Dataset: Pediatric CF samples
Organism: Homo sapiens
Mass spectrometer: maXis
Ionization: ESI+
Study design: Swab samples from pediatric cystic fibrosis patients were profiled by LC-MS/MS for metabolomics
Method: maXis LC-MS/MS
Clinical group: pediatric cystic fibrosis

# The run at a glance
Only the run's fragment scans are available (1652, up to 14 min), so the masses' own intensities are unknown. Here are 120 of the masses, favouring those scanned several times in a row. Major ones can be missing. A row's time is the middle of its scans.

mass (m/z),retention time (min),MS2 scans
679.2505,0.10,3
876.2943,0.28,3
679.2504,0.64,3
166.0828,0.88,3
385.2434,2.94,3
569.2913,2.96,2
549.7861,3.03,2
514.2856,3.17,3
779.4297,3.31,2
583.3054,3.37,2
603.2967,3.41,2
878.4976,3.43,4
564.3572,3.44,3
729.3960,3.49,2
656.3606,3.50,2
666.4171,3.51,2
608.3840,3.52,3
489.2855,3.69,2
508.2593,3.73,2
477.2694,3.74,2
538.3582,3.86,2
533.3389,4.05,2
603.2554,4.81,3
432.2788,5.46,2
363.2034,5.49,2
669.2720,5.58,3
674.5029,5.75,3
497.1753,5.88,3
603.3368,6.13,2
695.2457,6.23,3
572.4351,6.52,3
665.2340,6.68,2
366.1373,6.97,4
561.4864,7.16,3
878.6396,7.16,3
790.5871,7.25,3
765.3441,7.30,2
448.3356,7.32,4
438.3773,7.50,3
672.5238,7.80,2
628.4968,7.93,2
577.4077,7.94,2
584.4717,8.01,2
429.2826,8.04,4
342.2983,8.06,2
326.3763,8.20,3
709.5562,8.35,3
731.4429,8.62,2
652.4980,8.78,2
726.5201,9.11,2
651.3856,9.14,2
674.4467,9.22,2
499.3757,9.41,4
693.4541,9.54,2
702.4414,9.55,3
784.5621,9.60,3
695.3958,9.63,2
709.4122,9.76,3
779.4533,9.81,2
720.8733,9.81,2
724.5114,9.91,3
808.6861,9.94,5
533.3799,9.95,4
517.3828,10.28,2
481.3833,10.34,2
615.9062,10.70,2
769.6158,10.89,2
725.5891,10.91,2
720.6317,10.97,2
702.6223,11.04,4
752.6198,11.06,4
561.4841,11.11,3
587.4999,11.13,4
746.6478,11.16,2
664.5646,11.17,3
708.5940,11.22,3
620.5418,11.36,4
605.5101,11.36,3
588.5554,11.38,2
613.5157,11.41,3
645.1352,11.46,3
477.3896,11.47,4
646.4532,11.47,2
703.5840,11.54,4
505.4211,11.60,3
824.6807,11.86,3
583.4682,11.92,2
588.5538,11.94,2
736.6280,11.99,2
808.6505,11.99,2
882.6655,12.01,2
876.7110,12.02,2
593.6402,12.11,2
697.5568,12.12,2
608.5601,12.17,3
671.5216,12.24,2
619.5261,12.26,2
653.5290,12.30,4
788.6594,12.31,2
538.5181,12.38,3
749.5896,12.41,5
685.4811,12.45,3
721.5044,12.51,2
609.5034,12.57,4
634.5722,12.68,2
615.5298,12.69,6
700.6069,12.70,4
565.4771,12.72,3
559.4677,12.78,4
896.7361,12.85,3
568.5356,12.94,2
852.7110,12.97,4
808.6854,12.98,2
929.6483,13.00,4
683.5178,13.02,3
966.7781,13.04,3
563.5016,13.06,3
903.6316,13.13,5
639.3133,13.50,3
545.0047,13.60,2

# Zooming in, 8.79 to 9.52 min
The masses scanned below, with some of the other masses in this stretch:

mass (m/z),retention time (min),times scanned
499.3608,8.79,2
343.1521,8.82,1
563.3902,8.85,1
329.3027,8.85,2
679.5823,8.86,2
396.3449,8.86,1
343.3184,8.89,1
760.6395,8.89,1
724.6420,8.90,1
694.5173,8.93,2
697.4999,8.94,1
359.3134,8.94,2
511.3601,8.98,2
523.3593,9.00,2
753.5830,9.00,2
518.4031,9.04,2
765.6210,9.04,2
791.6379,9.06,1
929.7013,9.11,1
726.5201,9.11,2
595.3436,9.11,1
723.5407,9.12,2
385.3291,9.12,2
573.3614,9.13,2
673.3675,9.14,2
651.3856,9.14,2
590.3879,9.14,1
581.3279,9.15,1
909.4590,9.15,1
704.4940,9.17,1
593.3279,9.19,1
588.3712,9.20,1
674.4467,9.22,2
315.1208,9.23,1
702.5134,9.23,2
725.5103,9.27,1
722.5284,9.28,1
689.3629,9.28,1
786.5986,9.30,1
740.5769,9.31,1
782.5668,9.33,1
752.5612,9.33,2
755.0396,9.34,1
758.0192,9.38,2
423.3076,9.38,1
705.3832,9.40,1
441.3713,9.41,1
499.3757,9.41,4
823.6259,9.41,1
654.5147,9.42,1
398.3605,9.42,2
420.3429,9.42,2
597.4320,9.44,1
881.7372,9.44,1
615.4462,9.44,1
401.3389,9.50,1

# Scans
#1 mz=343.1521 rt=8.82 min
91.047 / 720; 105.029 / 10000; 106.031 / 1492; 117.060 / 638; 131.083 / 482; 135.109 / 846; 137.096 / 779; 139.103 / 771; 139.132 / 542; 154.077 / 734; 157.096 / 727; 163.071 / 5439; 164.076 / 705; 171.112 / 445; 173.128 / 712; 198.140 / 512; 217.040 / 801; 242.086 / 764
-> Composition C20H23O5+; not identified further. Some main peaks are unassigned, so the spectrum may be mixed.

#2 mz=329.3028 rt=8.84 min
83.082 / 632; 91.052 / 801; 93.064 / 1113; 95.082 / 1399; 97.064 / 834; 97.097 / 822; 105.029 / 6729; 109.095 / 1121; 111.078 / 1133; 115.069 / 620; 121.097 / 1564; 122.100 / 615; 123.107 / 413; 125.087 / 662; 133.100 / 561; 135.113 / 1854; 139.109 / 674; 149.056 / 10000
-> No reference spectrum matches. No confident formula. Low-mass fragments fit 121.097 C4H13N2O2+.

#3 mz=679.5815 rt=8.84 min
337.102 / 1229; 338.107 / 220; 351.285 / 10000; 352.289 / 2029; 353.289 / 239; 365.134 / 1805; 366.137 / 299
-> Composition C40H80NaO6+; not identified further.
Peak assignments: 351.285 = C20H40NaO3+

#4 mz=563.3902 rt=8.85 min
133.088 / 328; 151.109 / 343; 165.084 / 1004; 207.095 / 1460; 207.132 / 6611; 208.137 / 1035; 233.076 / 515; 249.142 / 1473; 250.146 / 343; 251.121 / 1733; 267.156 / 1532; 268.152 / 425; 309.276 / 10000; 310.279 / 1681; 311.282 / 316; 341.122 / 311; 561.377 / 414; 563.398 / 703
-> Ion formula probably C31H56NaO7+. This ion alone may not settle the call. Some main peaks are unassigned, so the spectrum may be mixed.

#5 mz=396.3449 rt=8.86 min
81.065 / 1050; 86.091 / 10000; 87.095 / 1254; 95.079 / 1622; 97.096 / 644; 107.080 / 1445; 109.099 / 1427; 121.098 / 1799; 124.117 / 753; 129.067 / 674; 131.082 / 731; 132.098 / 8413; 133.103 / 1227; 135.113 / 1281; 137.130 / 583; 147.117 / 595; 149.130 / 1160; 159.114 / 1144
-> Composition C24H46NO3+; not identified further. Some main peaks are unassigned, so the spectrum may be mixed.

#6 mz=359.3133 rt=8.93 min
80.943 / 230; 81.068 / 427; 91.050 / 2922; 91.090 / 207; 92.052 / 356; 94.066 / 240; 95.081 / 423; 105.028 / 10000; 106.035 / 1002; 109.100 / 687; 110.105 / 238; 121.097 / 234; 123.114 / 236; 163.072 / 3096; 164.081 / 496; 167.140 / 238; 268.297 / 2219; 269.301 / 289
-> Composition C21H43O4+; not identified further. This scan alone may not settle the call. Some main peaks are unassigned, so the spectrum may be mixed.

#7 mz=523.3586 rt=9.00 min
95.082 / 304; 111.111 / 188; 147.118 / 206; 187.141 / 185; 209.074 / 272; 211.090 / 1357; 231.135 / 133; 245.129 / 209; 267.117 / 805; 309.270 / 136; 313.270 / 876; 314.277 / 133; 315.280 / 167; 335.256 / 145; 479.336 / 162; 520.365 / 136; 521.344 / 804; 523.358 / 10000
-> Ion formula probably C28H52NaO7+. This scan alone may not settle the call.

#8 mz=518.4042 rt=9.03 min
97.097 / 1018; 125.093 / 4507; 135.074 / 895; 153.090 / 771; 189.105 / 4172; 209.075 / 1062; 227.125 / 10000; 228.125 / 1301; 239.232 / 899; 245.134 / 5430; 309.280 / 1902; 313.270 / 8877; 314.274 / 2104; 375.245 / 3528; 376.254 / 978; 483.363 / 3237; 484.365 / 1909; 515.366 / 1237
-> Ion formula probably C28H56NO7+. This scan alone may not settle the call. Some main peaks are unassigned, so the spectrum may be mixed.

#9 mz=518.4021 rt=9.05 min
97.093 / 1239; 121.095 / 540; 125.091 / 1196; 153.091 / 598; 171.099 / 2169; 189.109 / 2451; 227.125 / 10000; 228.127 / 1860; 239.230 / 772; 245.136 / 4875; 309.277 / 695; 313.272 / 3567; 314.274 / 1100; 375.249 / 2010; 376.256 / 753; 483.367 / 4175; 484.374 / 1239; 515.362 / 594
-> Ion formula probably C28H56NO7+. This scan alone may not settle the call. Some main peaks are unassigned, so the spectrum may be mixed.

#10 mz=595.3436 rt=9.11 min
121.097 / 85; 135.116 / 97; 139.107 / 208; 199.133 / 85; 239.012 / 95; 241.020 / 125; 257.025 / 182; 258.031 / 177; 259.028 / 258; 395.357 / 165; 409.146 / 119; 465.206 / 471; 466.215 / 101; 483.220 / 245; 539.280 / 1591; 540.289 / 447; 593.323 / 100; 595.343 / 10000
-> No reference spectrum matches. No confident formula. Losses from the precursor: C4H8 to 539.280. Low-mass fragments fit 135.116 C10H15+, 121.097 C4H13N2O2+.

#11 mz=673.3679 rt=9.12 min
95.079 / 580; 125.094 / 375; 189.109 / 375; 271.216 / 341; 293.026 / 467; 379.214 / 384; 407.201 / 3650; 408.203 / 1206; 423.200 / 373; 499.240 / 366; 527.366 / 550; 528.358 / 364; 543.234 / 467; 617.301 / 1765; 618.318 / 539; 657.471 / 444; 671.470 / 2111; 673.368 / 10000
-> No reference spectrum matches. No confident formula.

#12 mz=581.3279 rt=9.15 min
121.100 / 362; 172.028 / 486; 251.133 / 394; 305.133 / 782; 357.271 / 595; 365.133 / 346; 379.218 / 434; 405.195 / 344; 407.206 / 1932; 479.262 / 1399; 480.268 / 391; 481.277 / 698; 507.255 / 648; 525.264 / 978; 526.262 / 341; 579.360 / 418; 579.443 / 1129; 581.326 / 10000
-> Ion formula probably C33H43F2N4O3+.
Candidates for C33H42F2N4O3 [M+H]+, with the chance of each: Cc1nc(N)c(-c2cnc(CCCc3ccc(F)cc3)c(F)c2)c(N2CCC(C)(C)CC2)c1C(OC(C)(C)C)C(=O)O, p=0.18; other, p=0.82
Peak assignments: 581.326 = C33H43F2N4O3+ precursor; 525.264 = C29H35F2N4O3+ loss of C4H8; 507.255 = C29H33F2N4O2+ loss of C4H10O; 407.206 = C23H27N4O3+ loss of C10H16F2; 365.133 = C23H19F2O2+; 357.271 = C20H35F2N2O+; 172.028 = C6H5FN2O3+•; 121.100 = C9H13+

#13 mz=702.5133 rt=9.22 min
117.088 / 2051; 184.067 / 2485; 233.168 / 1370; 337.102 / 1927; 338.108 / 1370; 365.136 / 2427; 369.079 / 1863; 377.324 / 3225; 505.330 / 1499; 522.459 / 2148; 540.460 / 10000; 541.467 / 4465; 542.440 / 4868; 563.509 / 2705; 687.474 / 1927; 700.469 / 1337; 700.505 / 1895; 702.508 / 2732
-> Ion formula probably C38H72NO10+.

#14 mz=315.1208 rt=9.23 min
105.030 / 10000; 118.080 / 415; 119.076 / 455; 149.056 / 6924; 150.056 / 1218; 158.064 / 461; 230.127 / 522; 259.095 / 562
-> Composition C18H19O5+; not identified further. This scan alone may not settle the call. Some main peaks are unassigned, so the spectrum may be mixed.

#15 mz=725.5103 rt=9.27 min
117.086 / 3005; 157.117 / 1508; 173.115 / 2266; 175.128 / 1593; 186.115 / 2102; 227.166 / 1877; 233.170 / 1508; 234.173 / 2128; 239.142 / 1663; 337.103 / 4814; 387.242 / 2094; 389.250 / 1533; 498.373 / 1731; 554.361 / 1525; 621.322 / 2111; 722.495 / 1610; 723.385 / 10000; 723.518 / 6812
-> Ion formula probably C41H74O8P+. This ion alone may not settle the call.

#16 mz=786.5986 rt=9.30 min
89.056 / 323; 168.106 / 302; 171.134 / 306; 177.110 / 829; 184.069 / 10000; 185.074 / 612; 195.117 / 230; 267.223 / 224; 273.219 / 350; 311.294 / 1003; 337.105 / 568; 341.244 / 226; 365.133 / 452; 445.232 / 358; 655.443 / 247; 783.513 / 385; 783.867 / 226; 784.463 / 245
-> Composition C44H85NO8P+; not identified further.

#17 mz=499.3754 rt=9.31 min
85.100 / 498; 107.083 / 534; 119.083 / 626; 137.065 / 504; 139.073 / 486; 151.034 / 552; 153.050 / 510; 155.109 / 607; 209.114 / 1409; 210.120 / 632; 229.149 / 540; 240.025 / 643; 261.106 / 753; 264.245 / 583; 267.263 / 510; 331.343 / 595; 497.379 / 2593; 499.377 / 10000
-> Ion formula probably C30H52NaO4+. This scan alone may not settle the call.

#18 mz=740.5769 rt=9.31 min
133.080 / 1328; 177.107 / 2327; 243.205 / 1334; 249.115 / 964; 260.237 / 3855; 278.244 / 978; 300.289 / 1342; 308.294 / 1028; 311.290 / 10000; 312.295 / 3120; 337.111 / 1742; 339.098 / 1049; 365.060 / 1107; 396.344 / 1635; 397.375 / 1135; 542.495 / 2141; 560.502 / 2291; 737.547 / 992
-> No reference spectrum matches. No confident formula.

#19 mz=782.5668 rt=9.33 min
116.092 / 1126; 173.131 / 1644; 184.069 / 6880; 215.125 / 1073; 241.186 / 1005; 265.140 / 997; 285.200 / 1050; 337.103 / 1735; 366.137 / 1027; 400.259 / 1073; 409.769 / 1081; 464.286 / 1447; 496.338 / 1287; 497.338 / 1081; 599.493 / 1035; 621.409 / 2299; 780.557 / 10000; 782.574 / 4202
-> Ion formula probably C44H81NO8P+.

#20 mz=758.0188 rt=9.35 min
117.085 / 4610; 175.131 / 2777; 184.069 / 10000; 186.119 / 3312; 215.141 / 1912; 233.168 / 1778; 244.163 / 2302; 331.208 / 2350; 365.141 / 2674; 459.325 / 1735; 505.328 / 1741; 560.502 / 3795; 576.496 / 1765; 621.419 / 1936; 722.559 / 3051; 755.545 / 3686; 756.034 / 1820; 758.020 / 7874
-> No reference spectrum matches. No confident formula.

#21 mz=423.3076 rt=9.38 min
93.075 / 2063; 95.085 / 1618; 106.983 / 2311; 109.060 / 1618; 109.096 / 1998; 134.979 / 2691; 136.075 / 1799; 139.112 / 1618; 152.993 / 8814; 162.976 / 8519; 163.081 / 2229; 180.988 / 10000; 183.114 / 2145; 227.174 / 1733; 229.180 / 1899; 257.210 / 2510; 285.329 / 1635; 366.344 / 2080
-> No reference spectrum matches. No confident formula. Low-mass fragments fit 139.112 C9H15O+, 136.075 C8H10NO+, 95.085 C7H11+.

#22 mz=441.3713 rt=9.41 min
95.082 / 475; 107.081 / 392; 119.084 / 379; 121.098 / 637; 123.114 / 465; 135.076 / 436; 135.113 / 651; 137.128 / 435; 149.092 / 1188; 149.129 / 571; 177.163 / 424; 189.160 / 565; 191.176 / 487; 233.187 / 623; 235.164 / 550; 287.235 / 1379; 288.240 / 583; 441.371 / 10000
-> Composition C30H49O2+; not identified further. This scan alone may not settle the call.

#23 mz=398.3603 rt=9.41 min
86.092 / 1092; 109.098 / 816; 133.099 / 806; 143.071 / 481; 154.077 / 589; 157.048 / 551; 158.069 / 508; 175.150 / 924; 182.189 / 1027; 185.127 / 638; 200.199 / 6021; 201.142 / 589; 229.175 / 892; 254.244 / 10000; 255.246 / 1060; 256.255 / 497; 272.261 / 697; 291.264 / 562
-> Ion formula probably C24H48NO3+. This scan alone may not settle the call. Some main peaks are unassigned, so the spectrum may be mixed.

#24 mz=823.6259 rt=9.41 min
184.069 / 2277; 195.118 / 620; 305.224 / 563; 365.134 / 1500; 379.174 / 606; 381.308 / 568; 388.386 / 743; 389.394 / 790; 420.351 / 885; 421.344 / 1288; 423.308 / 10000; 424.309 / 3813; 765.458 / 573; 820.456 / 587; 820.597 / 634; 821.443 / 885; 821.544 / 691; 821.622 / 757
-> Ion formula probably C46H88NaO10+. This ion alone may not settle the call.

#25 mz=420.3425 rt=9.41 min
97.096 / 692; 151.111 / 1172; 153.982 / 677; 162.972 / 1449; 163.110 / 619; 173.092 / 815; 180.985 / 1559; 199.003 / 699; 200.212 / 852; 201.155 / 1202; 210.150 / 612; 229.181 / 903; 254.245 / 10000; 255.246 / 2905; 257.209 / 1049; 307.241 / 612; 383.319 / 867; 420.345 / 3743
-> Ion formula probably C24H47NNaO3+. This ion alone may not settle the call.

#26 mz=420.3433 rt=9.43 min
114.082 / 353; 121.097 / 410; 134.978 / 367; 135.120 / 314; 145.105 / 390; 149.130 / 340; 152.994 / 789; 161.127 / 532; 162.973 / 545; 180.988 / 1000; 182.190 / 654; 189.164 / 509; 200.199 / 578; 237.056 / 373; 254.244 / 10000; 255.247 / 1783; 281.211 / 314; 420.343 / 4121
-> Ion formula probably C24H47NNaO3+. This ion alone may not settle the call.

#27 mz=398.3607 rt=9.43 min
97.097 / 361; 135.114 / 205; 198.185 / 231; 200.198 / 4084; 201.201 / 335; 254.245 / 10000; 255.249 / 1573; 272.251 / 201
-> Ion formula probably C24H48NO3+. Some main peaks are unassigned, so the spectrum may be mixed.

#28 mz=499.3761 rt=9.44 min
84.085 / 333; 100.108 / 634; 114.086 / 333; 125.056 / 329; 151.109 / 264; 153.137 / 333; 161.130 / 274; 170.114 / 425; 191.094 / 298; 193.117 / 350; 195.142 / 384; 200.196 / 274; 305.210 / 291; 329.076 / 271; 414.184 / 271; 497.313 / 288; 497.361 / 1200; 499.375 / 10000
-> Ion formula probably C30H52NaO4+. This scan alone may not settle the call.

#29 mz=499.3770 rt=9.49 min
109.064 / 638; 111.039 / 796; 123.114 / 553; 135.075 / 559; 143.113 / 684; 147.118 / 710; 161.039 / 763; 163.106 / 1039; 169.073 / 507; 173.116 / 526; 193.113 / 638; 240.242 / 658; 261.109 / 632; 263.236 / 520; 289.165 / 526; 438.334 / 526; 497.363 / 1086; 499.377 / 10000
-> Ion formula probably C30H52NaO4+. This scan alone may not settle the call.

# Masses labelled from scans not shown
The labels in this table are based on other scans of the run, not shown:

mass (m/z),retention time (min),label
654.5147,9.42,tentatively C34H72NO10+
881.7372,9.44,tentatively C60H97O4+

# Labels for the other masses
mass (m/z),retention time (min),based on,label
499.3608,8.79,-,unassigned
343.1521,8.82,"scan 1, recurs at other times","probably C20H23O5+ (the spectrum may be mixed) (perhaps background, or a peak's tail)"
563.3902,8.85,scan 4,tentatively C31H56NaO7+ (the spectrum may be mixed)
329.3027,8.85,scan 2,unassigned
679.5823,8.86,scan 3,C40H80NaO6+
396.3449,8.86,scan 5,probably C24H46NO3+ (the spectrum may be mixed)
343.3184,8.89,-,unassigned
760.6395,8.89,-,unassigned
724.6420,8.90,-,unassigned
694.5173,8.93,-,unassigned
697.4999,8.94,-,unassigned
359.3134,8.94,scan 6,probably C21H43O4+ (the spectrum may be mixed)
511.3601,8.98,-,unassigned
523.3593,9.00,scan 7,tentatively C28H52NaO7+
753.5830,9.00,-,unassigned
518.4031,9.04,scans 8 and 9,tentatively C28H56NO7+ (the spectrum may be mixed)
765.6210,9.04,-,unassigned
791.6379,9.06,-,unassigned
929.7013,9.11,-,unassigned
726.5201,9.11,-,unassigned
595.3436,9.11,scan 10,unassigned
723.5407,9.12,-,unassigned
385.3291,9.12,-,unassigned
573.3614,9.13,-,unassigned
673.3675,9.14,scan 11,unassigned
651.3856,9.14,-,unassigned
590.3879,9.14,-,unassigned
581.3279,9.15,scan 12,tentatively C33H43F2N4O3+
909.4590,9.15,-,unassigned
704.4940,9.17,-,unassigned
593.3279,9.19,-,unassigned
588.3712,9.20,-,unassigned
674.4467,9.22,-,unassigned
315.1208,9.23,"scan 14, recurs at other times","probably C18H19O5+ (the spectrum may be mixed) (perhaps background, or a peak's tail)"
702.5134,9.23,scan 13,tentatively C38H72NO10+
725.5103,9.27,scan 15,tentatively C41H74O8P+
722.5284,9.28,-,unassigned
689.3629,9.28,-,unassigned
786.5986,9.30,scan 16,probably C44H85NO8P+
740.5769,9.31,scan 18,unassigned
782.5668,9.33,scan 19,tentatively C44H81NO8P+
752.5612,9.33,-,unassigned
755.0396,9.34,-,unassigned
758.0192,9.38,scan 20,unassigned
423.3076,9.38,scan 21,unassigned
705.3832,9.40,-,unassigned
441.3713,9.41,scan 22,probably C30H49O2+
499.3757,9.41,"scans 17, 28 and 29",tentatively C30H52NaO4+
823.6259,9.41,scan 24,tentatively C46H88NaO10+
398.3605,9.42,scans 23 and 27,tentatively C24H48NO3+ (the spectrum may be mixed)
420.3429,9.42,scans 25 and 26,tentatively C24H47NNaO3+
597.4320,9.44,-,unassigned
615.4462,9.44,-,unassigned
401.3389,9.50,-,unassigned